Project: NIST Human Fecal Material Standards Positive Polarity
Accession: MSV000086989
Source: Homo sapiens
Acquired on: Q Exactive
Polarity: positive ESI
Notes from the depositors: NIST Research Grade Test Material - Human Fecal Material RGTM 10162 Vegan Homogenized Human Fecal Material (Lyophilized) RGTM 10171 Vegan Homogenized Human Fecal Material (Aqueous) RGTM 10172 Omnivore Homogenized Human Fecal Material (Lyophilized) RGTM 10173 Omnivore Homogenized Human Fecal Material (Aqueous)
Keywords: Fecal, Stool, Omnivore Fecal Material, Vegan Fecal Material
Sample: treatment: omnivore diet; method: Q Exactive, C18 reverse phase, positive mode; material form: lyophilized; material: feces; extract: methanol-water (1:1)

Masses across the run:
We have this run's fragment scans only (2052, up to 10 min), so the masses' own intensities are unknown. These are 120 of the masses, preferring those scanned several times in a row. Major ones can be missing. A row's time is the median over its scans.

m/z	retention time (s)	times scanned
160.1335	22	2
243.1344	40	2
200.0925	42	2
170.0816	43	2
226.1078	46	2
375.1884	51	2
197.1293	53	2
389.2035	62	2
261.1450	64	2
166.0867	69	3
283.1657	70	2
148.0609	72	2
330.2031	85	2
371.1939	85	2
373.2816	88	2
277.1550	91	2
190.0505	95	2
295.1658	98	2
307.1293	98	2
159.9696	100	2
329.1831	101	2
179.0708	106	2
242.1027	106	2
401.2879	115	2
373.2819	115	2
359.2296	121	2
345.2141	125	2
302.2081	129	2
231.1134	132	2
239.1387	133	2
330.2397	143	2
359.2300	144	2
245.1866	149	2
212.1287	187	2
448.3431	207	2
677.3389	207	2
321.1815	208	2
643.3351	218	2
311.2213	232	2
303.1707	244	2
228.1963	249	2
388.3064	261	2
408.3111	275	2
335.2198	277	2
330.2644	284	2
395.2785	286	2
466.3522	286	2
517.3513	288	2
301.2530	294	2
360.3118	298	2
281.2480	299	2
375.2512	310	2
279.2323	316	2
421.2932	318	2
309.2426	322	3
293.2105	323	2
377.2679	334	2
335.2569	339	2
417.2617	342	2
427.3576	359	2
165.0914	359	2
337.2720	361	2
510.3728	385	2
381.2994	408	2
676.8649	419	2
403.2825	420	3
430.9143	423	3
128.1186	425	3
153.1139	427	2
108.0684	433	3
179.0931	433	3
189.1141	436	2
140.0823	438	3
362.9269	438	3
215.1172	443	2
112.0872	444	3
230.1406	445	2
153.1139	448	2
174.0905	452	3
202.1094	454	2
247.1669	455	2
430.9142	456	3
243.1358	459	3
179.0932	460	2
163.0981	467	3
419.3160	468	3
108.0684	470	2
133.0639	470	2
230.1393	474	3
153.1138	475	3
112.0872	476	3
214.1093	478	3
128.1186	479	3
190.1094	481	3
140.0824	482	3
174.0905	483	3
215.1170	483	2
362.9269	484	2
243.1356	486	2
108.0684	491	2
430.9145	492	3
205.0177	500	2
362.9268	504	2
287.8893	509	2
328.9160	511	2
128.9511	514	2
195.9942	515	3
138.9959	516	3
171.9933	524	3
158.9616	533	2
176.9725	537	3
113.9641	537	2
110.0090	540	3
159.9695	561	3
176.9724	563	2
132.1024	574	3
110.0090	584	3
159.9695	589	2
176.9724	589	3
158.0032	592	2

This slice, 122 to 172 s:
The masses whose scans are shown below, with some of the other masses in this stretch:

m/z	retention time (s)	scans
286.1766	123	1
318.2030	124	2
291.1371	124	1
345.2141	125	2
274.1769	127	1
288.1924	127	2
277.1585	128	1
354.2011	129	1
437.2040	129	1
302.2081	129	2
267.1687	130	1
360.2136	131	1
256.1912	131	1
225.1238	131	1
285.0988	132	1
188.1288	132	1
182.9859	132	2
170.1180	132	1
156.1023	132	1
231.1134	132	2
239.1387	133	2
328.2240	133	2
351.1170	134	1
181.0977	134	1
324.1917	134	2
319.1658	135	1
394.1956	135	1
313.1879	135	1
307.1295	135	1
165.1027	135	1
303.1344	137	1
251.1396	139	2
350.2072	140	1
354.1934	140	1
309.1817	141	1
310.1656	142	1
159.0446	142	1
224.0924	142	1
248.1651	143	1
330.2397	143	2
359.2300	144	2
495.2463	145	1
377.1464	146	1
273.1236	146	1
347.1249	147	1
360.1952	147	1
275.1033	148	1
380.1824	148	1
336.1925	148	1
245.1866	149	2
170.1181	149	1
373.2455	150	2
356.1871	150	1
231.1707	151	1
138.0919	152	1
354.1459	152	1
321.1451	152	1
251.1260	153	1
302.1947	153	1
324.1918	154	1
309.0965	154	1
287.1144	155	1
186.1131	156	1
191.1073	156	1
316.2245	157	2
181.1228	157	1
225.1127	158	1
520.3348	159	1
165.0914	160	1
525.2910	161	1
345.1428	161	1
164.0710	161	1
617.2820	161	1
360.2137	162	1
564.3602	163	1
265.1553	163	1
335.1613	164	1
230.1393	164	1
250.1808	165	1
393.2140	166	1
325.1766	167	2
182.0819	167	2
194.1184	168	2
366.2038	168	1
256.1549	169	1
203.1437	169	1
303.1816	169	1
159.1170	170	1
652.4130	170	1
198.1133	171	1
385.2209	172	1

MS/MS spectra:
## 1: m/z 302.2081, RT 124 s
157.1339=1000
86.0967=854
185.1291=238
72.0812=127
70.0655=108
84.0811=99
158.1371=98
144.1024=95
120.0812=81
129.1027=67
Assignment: [M+H]+ of C14H27N3O4; a weak lead is Ala-Ile-Val, CCC(C)C(NC(=O)C(C)N)C(=O)NC(C(=O)O)C(C)C or something close to it. Confidence 0.55.
Fragment ions: 185.1291 = C9H17N2O2+; 157.1339 = C8H17N2O+; 144.1024 = C7H14NO2+; 129.1027 = C6H13N2O+; 120.0812 = C8H10N+; 86.0967 = C5H12N+; 84.0811 = C5H10N+; 72.0812 = C4H10N+; 70.0655 = C4H8N+

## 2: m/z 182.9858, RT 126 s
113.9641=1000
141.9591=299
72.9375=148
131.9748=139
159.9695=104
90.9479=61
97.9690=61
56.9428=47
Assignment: Likely inorganic or metal-containing ion. Confidence 0.80.

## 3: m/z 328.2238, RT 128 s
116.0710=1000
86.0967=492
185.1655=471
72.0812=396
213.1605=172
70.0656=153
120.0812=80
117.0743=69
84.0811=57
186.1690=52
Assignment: Ion C16H30N3O4+, likely [M+H]+ of C16H29N3O4; structure open. Confidence 0.99.
Structure candidates for C16H29N3O4 [M+H]+, most likely first: Ile-Val-Pro, CCC(C)C(N)C(=O)NC(C(=O)N1CCCC1C(=O)O)C(C)C 10%; Val-Ile-Pro, CCC(C)C(NC(=O)C(N)C(C)C)C(=O)N1CCCC1C(=O)O 8%; Leu-Val-Pro, CC(C)CC(N)C(=O)NC(C(=O)N1CCCC1C(=O)O)C(C)C 6%; Val-Leu-Pro, CC(C)CC(NC(=O)C(N)C(C)C)C(=O)N1CCCC1C(=O)O 4%; other 72%
Fragment ions: 213.1605 = C11H21N2O2+; 185.1655 = C10H21N2O+; 120.0812 = C8H10N+; 116.0710 = C5H10NO2+; 86.0967 = C5H12N+; 84.0811 = C5H10N+; 72.0812 = C4H10N+; 70.0656 = C4H8N+

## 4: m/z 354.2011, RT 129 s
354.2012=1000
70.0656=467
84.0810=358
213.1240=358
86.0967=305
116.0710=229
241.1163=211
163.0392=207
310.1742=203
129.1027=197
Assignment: [M+Na]+ of C15H29N3O5; a weak lead is Val-Thr-Ile, CCC(C)C(NC(=O)C(NC(=O)C(N)C(C)C)C(C)O)C(=O)O or something close to it. This ion alone may not settle the call. Confidence 0.51.
Fragment ions: 354.2012 = precursor; 310.1742 = C13H25N3NaO4+ (loss of C2H4O); 241.1163 = C9H18N2NaO4+; 213.1240 = C10H17N2O3+; 163.0392 = C9H7O3+; 129.1027 = C6H13N2O+; 116.0710 = C5H10NO2+; 86.0967 = C5H12N+; 84.0810 = C5H10N+; 70.0656 = C4H8N+

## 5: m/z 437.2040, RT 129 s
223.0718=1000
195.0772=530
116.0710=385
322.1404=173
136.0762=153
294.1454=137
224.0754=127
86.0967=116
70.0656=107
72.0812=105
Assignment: Best ion formula, uncertain: C20H29N4O7+. Confidence 0.58.
Fragment ions: 322.1404 = C15H20N3O5+; 294.1454 = C14H20N3O4+; 223.0718 = C10H11N2O4+; 195.0772 = C9H11N2O3+; 136.0762 = C8H10NO+; 116.0710 = C5H10NO2+; 86.0967 = C5H12N+; 72.0812 = C4H10N+; 70.0656 = C4H8N+

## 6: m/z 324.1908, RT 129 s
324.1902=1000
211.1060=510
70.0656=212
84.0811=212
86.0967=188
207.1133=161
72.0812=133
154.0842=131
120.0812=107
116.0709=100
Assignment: Ion C14H27N3NaO4+, likely [M+Na]+ of C14H27N3O4; structure open. Confidence 0.73.
Fragment ions: 324.1902 = precursor; 211.1060 = C8H16N2NaO3+; 207.1133 = C11H15N2O2+; 154.0842 = C6H13NNaO2+; 120.0812 = C8H10N+; 116.0709 = C5H10NO2+; 86.0967 = C5H12N+; 84.0811 = C5H10N+; 72.0812 = C4H10N+; 70.0656 = C4H8N+

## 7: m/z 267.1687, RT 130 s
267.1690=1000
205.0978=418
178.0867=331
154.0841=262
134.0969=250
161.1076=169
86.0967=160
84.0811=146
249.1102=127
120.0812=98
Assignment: Ion C12H24N2NaO3+, likely [M+Na]+ of C12H24N2O3; structure open. Confidence 0.70.
Structure candidates for C12H24N2O3 [M+Na]+, most likely first: Leucylleucine, CC(C)CC(N)C(=O)NC(CC(C)C)C(=O)O 9%; H-Ile-Leu-OH, CCC(C)C(N)C(=O)NC(CC(C)C)C(=O)O 6%; Isoleucylisoleucine, CCC(C)C(N)C(=O)NC(C(=O)O)C(C)CC 5%; other 80%
Fragment ions: 267.1690 = precursor; 161.1076 = C10H13N2+; 154.0841 = C6H13NNaO2+; 134.0969 = C9H12N+; 120.0812 = C8H10N+; 86.0967 = C5H12N+; 84.0811 = C5H10N+

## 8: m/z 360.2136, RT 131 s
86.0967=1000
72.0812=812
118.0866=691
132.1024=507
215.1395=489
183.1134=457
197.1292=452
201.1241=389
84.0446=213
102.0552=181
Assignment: [M+H]+ of C16H29N3O6; a weak lead is Glu-Ile-Val, CCC(C)C(NC(=O)C(N)CCC(=O)O)C(=O)NC(C(=O)O)C(C)C or something close to it. Confidence 0.51.
Structure candidates for C16H29N3O6 [M+H]+, most likely first: Glu-Ile-Val, CCC(C)C(NC(=O)C(N)CCC(=O)O)C(=O)NC(C(=O)O)C(C)C 34%; Glu-Leu-Val, CC(C)CC(NC(=O)C(N)CCC(=O)O)C(=O)NC(C(=O)O)C(C)C 9%; other 57%
Fragment ions: 215.1395 = C10H19N2O3+; 201.1241 = C9H17N2O3+; 197.1292 = C10H17N2O2+; 183.1134 = C9H15N2O2+; 132.1024 = C6H14NO2+; 118.0866 = C5H12NO2+; 102.0552 = C4H8NO2+; 86.0967 = C5H12N+; 84.0446 = C4H6NO+; 72.0812 = C4H10N+

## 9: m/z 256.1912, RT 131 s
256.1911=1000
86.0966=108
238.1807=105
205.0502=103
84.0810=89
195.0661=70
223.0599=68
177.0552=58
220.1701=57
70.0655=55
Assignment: Best ion formula, uncertain: C14H26NO3+.

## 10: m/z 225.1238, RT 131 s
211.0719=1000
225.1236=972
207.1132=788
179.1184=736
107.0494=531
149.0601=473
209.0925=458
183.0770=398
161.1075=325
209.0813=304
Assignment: Ion C11H17N2O3+, likely [M+H]+ of C11H16N2O3; structure open. Confidence 0.76.
Fragment ions: 225.1236 = precursor; 209.0925 = C10H13N2O3+ (loss of CH4); 207.1132 = C11H15N2O2+ (loss of H2O); 183.0770 = C8H11N2O3+ (loss of C3H6); 179.1184 = C10H15N2O+ (loss of CH2O2); 161.1075 = C10H13N2+ (loss of CH2O2 + H2O); 149.0601 = C9H9O2+ (loss of C2H8N2O); 107.0494 = C7H7O+

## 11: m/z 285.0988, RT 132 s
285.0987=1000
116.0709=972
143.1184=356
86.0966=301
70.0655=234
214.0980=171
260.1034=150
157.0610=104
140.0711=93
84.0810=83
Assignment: Low-mass fragments fit 157.0610 C6H9N2O3+, 143.1184 C7H15N2O+, 140.0711 C7H10NO2+, 116.0709 C5H10NO2+, 86.0966 C5H12N+, 84.0810 C5H10N+, 70.0655 C4H8N+. Commonly read as 86.0966 (leucine or isoleucine immonium), 70.0655 (proline immonium), though other structures fit.

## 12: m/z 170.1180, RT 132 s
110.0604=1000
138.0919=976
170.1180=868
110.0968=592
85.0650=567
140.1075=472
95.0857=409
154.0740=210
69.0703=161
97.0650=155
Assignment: Ion C9H16NO2+, likely [M+H]+ of C9H15NO2; structure open. Confidence 0.82.
Fragment ions: 170.1180 = precursor; 140.1075 = C8H14NO+ (loss of CH2O); 138.0919 = C8H12NO+ (loss of CH4O); 110.0968 = C7H12N+ (loss of C2H4O2); 110.0604 = C6H8NO+ (loss of C3H8O); 97.0650 = C6H9O+ (loss of C3H7NO); 95.0857 = C7H11+ (loss of C2H5NO2); 85.0650 = C5H9O+ (loss of C4H7NO); 69.0703 = C5H9+

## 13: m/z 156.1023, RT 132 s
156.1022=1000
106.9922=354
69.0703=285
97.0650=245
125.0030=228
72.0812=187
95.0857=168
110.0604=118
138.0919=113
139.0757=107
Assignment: Ion C8H14NO2+, likely [M+H]+ of C8H13NO2; structure open. Confidence 0.79.
Fragment ions: 156.1022 = precursor; 139.0757 = C8H11O2+ (loss of NH3); 138.0919 = C8H12NO+ (loss of H2O); 110.0604 = C6H8NO+ (loss of C2H6O); 97.0650 = C6H9O+ (loss of C2H5NO); 95.0857 = C7H11+ (loss of CH3NO2); 72.0812 = C4H10N+ (loss of C4H4O2); 69.0703 = C5H9+ (loss of C3H5NO2)

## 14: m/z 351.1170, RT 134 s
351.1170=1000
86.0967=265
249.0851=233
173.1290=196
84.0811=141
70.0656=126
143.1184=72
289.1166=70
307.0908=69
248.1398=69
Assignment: Ion C14H20N2NaO7+, likely [M+Na]+ of C14H20N2O7; structure open. Confidence 0.71.
Structure candidates for C14H20N2O7 [M+Na]+, most likely first: COC1=C(NC(C(=O)O)C(C)O)CC(CO)=CC1=NCC(=O)O 46%; CC=C(NC1=C(OC)C(=NCC(=O)O)CC(O)(CO)C1)C(=O)O 15%; other 39%
Fragment ions: 351.1170 = precursor; 307.0908 = C12H16N2NaO6+ (loss of C2H4O); 289.1166 = C13H18N2NaO4+ (loss of CH2O3); 249.0851 = C10H14N2NaO4+; 173.1290 = C8H17N2O2+; 143.1184 = C7H15N2O+; 86.0967 = C5H12N+; 84.0811 = C5H10N+; 70.0656 = C4H8N+

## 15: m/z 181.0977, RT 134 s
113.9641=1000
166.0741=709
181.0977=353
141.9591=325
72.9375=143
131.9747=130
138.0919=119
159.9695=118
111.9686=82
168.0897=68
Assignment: Composition C9H13N2O2+; not identified further. A better scan would help confirm this. Some main peaks are unassigned, so the spectrum may be mixed.

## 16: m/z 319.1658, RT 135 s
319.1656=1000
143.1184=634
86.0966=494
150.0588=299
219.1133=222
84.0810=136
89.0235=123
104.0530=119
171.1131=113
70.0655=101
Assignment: Best ion formula, uncertain: C17H23N2O4+. This spectrum alone may not be enough to confirm it. Confidence 0.80.
Fragment ions: 319.1656 = precursor; 219.1133 = C12H15N2O2+; 171.1131 = C8H15N2O2+; 143.1184 = C7H15N2O+; 89.0235 = C3H5O3+; 86.0966 = C5H12N+; 84.0810 = C5H10N+; 70.0655 = C4H8N+

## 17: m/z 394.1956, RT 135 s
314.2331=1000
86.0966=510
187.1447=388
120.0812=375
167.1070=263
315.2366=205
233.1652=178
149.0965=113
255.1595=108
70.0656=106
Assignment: Low-mass fragments fit 149.0965 C10H13O+, 120.0812 C8H10N+, 86.0966 C5H12N+, 70.0656 C4H8N+. Commonly read as 120.0812 (phenylalanine immonium), 86.0966 (leucine or isoleucine immonium), though other structures fit.

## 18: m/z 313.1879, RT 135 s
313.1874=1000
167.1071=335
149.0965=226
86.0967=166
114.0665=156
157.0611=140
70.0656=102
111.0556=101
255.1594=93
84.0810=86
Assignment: Tentative formulas, best first: C14H25N4O4+ 0.88. If right, neutral C14H24N4O4, [M+H]+. If C14H25N4O4+: peaks explained: 167.1071 C10H15O2+, 157.0611 C6H9N2O3+, 149.0965 C10H13O+, 114.0665 C4H8N3O+, 111.0556 C5H7N2O+, 86.0967 C5H12N+, 84.0810 C5H10N+, 70.0656 C4H8N+.

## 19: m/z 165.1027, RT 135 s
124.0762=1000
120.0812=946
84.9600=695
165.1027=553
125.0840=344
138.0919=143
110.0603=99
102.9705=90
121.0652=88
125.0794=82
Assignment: Best ion formula, uncertain: C9H13N2O+. May be an in-source fragment. Confidence 0.84.
Fragment ions: 165.1027 = precursor; 138.0919 = C8H12NO+ (loss of HCN); 124.0762 = C7H10NO+ (loss of C2H3N); 121.0652 = C8H9O+ (loss of CH4N2); 120.0812 = C8H10N+ (loss of CH3NO); 110.0603 = C6H8NO+ (loss of C3H5N)

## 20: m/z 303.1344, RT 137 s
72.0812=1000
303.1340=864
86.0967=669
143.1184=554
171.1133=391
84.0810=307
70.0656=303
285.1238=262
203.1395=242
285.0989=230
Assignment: Ion C16H19N2O4+, likely [M+H]+ of C16H18N2O4; structure open. A better scan would help confirm this. Confidence 0.70.
Fragment ions: 303.1340 = precursor; 285.1238 = C16H17N2O3+ (loss of H2O); 171.1133 = C8H15N2O2+; 86.0967 = C5H12N+; 84.0810 = C5H10N+; 72.0812 = C4H10N+; 70.0656 = C4H8N+

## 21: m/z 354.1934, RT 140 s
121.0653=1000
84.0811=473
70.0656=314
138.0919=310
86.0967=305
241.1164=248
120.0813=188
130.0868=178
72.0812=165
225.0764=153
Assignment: Low-mass fragments fit 138.0919 C8H12NO+, 130.0868 C6H12NO2+, 121.0653 C8H9O+, 120.0813 C8H10N+, 86.0967 C5H12N+, 84.0811 C5H10N+, 72.0812 C4H10N+, 70.0656 C4H8N+. Commonly read as 120.0813 (phenylalanine immonium), 86.0967 (leucine or isoleucine immonium), 84.0811 (lysine or pipecolate immonium), though other structures fit.

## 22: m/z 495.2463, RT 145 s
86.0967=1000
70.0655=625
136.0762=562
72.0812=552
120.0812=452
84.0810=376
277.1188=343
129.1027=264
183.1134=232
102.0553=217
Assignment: Ion C23H35N4O8+, likely [M+H]+ of C23H34N4O8; structure open. Confidence 0.79.
Structure candidates for C23H34N4O8 [M+H]+, most likely first: CC(C)C(N)C(=O)NC(C(=O)NC(CCC(=O)O)C(=O)NC(Cc1ccccc1)C(=O)O)C(C)O (in silico) 10%; other 90%
Fragment ions: 277.1188 = C14H17N2O4+; 183.1134 = C9H15N2O2+; 136.0762 = C8H10NO+; 129.1027 = C6H13N2O+; 120.0812 = C8H10N+; 102.0553 = C4H8NO2+; 86.0967 = C5H12N+; 84.0810 = C5H10N+; 72.0812 = C4H10N+; 70.0655 = C4H8N+

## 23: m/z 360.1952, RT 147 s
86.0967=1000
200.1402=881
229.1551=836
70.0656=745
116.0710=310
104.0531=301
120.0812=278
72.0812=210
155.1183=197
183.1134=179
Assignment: [M+H]+ of C16H29N3O4S; a weak lead is Met-Pro-Ile, CCC(C)C(NC(=O)C1CCCN1C(=O)C(N)CCSC)C(=O)O or something close to it. Confidence 0.51.
Structure candidates for C16H29N3O4S [M+H]+, most likely first: Met-Pro-Ile, CCC(C)C(NC(=O)C1CCCN1C(=O)C(N)CCSC)C(=O)O 23%; other 77%
Fragment ions: 229.1551 = C11H21N2O3+; 200.1402 = C9H18N3O2+; 183.1134 = C9H15N2O2+; 155.1183 = C8H15N2O+; 120.0812 = C8H10N+; 116.0710 = C5H10NO2+; 104.0531 = C4H10NS+; 86.0967 = C5H12N+; 72.0812 = C4H10N+; 70.0656 = C4H8N+

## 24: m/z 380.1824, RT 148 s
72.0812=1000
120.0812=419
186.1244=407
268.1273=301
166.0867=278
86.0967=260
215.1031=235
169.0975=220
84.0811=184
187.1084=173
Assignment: [M+H]+ of C18H25N3O6; a weak lead is Asp-Val-Phe, CC(C)C(NC(=O)C(N)CC(=O)O)C(=O)NC(Cc1ccccc1)C(=O)O or something close to it. Confidence 0.52.
Fragment ions: 215.1031 = C9H15N2O4+; 187.1084 = C8H15N2O3+; 186.1244 = C8H16N3O2+; 169.0975 = C8H13N2O2+; 166.0867 = C9H12NO2+; 120.0812 = C8H10N+; 86.0967 = C5H12N+; 84.0811 = C5H10N+; 72.0812 = C4H10N+

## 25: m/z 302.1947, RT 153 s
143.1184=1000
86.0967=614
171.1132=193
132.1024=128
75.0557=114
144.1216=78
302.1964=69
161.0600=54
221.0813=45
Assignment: Low-mass fragments fit 143.1184 C7H15N2O+, 132.1024 C6H14NO2+, 86.0967 C5H12N+, 75.0557 C2H7N2O+. Commonly read as 86.0967 (leucine or isoleucine immonium), though other structures fit.

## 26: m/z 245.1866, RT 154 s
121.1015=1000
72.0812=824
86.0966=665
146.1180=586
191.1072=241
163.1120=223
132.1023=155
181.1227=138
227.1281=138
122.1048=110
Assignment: [M+H]+ of C12H24N2O3; a weak lead is Leucylleucine, CC(C)CC(N)C(=O)NC(CC(C)C)C(=O)O or something close to it. A better scan would help confirm this. Confidence 0.67.
Structure candidates for C12H24N2O3 [M+H]+, most likely first: Leucylleucine, CC(C)CC(N)C(=O)NC(CC(C)C)C(=O)O 42%; H-Leu-Ile-OH, CCC(C)C(NC(=O)C(N)CC(C)C)C(=O)O 4%; H-Ile-Leu-OH, CCC(C)C(N)C(=O)NC(CC(C)C)C(=O)O 3%; Isoleucylisoleucine, CCC(C)C(N)C(=O)NC(C(=O)O)C(C)CC 3%; other 48%
Fragment ions: 181.1227 = C11H17O2+; 163.1120 = C11H15O+; 146.1180 = C7H16NO2+ (loss of C5H9NO); 132.1023 = C6H14NO2+; 121.1015 = C9H13+; 86.0966 = C5H12N+; 72.0812 = C4H10N+

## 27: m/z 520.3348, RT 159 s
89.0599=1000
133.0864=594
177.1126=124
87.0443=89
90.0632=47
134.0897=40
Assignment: Putatively undecaethylene glycol (C22H46O12, [M+NH4]+): OCCOCCOCCOCCOCCOCCOCCOCCOCCOCCOCCO No standard was run, so an isomer is possible.
Fragment ions: 177.1126 = C8H17O4+ (piece *CCOCCOCCOCCO); 133.0864 = C6H13O3+ (piece *CCOCCOCCO); 89.0599 = C4H9O2+ (piece *CCOCCO); 87.0443 = C4H7O2+

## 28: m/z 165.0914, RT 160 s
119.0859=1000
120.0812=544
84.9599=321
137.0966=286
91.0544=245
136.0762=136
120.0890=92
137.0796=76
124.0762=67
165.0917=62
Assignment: Neutral losses: CO to 137.0966, CH2O2 to 119.0859. Low-mass fragments fit 137.0966 C9H13O+, 136.0762 C8H10NO+, 124.0762 C7H10NO+, 120.0812 C8H10N+, 119.0859 C9H11+, 91.0544 C7H7+. Commonly read as 120.0812 (phenylalanine immonium), 91.0544 (benzyl or tropylium), though other structures fit.

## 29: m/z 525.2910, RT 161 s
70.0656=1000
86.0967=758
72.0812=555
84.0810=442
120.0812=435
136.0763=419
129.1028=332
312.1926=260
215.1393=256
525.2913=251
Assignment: Comes out with scan 27, and the two masses fit one molecule, C22H46O12, as [M+NH4]+ there and [M+Na]+ here. Without that clue: Low-mass fragments fit 136.0763 C8H10NO+, 129.1028 C6H13N2O+, 120.0812 C8H10N+, 86.0967 C5H12N+, 84.0810 C5H10N+, 72.0812 C4H10N+, 70.0656 C4H8N+. Commonly read as 136.0763 (tyrosine immonium), 120.0812 (phenylalanine immonium), 86.0967 (leucine or isoleucine immonium), though other structures fit.

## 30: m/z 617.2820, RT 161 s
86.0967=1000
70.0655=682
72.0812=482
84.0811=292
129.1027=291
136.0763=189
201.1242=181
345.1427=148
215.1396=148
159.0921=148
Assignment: Low-mass fragments fit 159.0921 C10H11N2+, 136.0763 C8H10NO+, 129.1027 C6H13N2O+, 86.0967 C5H12N+, 84.0811 C5H10N+, 72.0812 C4H10N+, 70.0655 C4H8N+. Commonly read as 136.0763 (tyrosine immonium), 86.0967 (leucine or isoleucine immonium), 84.0811 (lysine or pipecolate immonium), though other structures fit.

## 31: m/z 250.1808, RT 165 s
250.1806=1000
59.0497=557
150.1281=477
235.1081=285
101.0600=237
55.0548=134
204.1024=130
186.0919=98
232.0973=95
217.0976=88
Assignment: Composition C15H24NO2+; not identified further. A better scan would help confirm this. Confidence 0.96.
Fragment ions: 250.1806 = precursor; 150.1281 = C10H16N+; 101.0600 = C5H9O2+; 59.0497 = C3H7O+; 55.0548 = C4H7+

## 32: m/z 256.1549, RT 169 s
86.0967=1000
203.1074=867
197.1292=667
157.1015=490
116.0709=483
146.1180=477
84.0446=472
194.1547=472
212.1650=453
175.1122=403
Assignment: Composition C13H22NO4+; not identified further. Confidence 0.95.
Fragment ions: 212.1650 = C12H22NO2+ (loss of CO2); 203.1074 = C13H15O2+ (loss of 2 H2O + NH3); 194.1547 = C12H20NO+ (loss of CH2O3); 175.1122 = C12H15O+; 157.1015 = C12H13+; 146.1180 = C7H16NO2+; 116.0709 = C5H10NO2+; 86.0967 = C5H12N+; 84.0446 = C4H6NO+

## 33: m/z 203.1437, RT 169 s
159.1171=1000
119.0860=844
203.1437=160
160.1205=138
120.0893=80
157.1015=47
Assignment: Composition C14H19O+; not identified further. Confidence 0.99.
Fragment ions: 203.1437 = precursor; 159.1171 = C12H15+ (loss of C2H4O); 157.1015 = C12H13+ (loss of C2H6O); 119.0860 = C9H11+ (loss of C5H8O)

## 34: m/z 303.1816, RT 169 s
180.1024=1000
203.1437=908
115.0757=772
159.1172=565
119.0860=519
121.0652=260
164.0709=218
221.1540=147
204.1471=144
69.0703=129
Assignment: Low-mass fragments fit 159.1172 C12H15+, 119.0860 C9H11+, 115.0757 C6H11O2+, 69.0703 C5H9+. Tentative formulas, best first: C16H23N4O2+ 0.26.

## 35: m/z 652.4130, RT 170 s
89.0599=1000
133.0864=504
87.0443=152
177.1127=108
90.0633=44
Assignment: C28H58O15, [M+NH4]+: HO-PEG14-OH or an isomer (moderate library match). C(COCCOCCOCCOCCOCCOCCO)OCCOCCOCCOCCOCCOCCOCCO.
Fragment ions: 177.1127 = C8H17O4+; 133.0864 = C6H13O3+; 89.0599 = C4H9O2+; 87.0443 = C4H7O2+

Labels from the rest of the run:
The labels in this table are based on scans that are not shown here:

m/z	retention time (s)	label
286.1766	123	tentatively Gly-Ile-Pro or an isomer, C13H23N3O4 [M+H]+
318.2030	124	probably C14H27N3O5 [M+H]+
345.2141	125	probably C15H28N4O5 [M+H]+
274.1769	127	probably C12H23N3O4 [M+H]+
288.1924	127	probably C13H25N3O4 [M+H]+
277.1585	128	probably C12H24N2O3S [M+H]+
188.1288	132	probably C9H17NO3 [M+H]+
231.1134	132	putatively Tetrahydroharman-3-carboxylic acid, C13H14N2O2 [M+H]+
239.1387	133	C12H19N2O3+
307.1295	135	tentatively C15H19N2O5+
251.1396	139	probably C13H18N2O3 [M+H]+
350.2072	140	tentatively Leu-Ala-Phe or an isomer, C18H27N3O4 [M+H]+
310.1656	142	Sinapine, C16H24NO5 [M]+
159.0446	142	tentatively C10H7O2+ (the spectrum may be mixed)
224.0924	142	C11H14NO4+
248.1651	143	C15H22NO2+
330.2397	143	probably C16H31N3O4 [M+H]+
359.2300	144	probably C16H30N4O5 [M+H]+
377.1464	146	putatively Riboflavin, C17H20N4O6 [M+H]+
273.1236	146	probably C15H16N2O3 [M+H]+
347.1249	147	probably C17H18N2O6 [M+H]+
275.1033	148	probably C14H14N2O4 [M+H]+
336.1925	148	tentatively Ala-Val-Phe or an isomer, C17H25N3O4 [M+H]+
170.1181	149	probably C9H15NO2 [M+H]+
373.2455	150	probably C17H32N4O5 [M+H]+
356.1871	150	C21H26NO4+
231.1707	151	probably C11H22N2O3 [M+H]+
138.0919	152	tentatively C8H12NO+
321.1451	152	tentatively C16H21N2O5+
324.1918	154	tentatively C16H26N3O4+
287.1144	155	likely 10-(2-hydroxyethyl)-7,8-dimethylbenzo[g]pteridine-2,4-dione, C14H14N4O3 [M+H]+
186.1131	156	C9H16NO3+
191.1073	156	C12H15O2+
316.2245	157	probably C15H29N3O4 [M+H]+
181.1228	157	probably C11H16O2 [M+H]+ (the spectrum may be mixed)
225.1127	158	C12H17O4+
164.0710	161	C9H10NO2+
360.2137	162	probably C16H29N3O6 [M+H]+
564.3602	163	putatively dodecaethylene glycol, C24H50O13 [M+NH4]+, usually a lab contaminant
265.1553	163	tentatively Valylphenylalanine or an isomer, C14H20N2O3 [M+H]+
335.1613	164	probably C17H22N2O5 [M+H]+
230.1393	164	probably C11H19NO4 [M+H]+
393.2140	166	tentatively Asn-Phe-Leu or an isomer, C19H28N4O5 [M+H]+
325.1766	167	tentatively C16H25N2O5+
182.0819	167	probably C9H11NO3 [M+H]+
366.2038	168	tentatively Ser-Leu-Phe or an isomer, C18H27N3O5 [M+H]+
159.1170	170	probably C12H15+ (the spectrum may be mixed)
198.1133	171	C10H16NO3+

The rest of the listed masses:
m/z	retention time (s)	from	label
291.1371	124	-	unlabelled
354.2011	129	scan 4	tentatively Val-Thr-Ile or an isomer, C15H29N3O5 [M+Na]+
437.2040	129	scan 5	tentatively C20H29N4O7+
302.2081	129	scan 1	tentatively Ala-Ile-Val or an isomer, C14H27N3O4 [M+H]+
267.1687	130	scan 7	probably C12H24N2O3 [M+Na]+
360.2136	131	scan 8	tentatively Glu-Ile-Val or an isomer, C16H29N3O6 [M+H]+
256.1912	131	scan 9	tentatively C14H26NO3+
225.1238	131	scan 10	probably C11H16N2O3 [M+H]+
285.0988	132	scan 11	unlabelled
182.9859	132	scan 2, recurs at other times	probably an inorganic or metal-containing ion (perhaps background, or a peak's tail)
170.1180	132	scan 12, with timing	probably [M+H-H2O]+ of the molecule that gives 188.1288 (C9H17NO3)
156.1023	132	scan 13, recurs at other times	probably C8H13NO2 [M+H]+ (perhaps background, or a peak's tail)
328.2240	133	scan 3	probably C16H29N3O4 [M+H]+
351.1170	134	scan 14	probably C14H20N2O7 [M+Na]+
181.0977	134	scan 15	probably C9H13N2O2+ (the spectrum may be mixed)
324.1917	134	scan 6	probably C14H27N3O4 [M+Na]+
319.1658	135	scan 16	tentatively C17H23N2O4+
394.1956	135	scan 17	unlabelled
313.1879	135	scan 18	unlabelled
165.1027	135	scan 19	tentatively C9H13N2O+
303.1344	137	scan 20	probably C16H18N2O4 [M+H]+
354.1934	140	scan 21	unlabelled
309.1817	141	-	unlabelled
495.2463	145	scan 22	probably C23H34N4O8 [M+H]+
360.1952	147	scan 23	tentatively Met-Pro-Ile or an isomer, C16H29N3O4S [M+H]+
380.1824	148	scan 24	tentatively Asp-Val-Phe or an isomer, C18H25N3O6 [M+H]+
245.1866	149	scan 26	tentatively Leucylleucine or an isomer, C12H24N2O3 [M+H]+
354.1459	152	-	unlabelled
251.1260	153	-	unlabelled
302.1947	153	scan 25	unlabelled
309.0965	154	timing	probably [M+Na]+ of the molecule that gives 287.1144 (C14H14N4O3)
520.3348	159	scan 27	putatively undecaethylene glycol, C22H46O12 [M+NH4]+, usually a lab contaminant
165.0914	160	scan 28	unlabelled
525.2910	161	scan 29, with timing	probably [M+Na]+ of the molecule that gives 520.3348 (putatively undecaethylene glycol), usually a lab contaminant
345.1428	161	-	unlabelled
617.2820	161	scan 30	unlabelled
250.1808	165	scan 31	probably C15H24NO2+
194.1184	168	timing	probably [M+H-2H2O]+ of the molecule that gives 230.1393 (C11H19NO4)
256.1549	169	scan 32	C13H22NO4+
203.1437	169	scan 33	C14H19O+
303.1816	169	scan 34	unlabelled
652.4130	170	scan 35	tentatively HO-PEG14-OH or an isomer, C28H58O15 [M+NH4]+, usually a lab contaminant
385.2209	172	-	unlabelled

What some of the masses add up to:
- At 132 s, 2 masses probably come from one molecule, C9H17NO3: 188.1288 [M+H]+ and 170.1180 [M+H-H2O]+.
- At 155 s, 2 masses probably come from one molecule, likely 10-(2-hydroxyethyl)-7,8-dimethylbenzo[g]pteridine-2,4-dione (C14H14N4O3): 287.1144 [M+H]+ and 309.0965 [M+Na]+.
- At 159 s, 2 masses probably come from one molecule, putatively undecaethylene glycol (C22H46O12), usually a lab contaminant: 520.3348 [M+NH4]+ and 525.2910 [M+Na]+.
- At 164 s, 2 masses probably come from one molecule, C11H19NO4: 230.1393 [M+H]+ and 194.1184 [M+H-2H2O]+.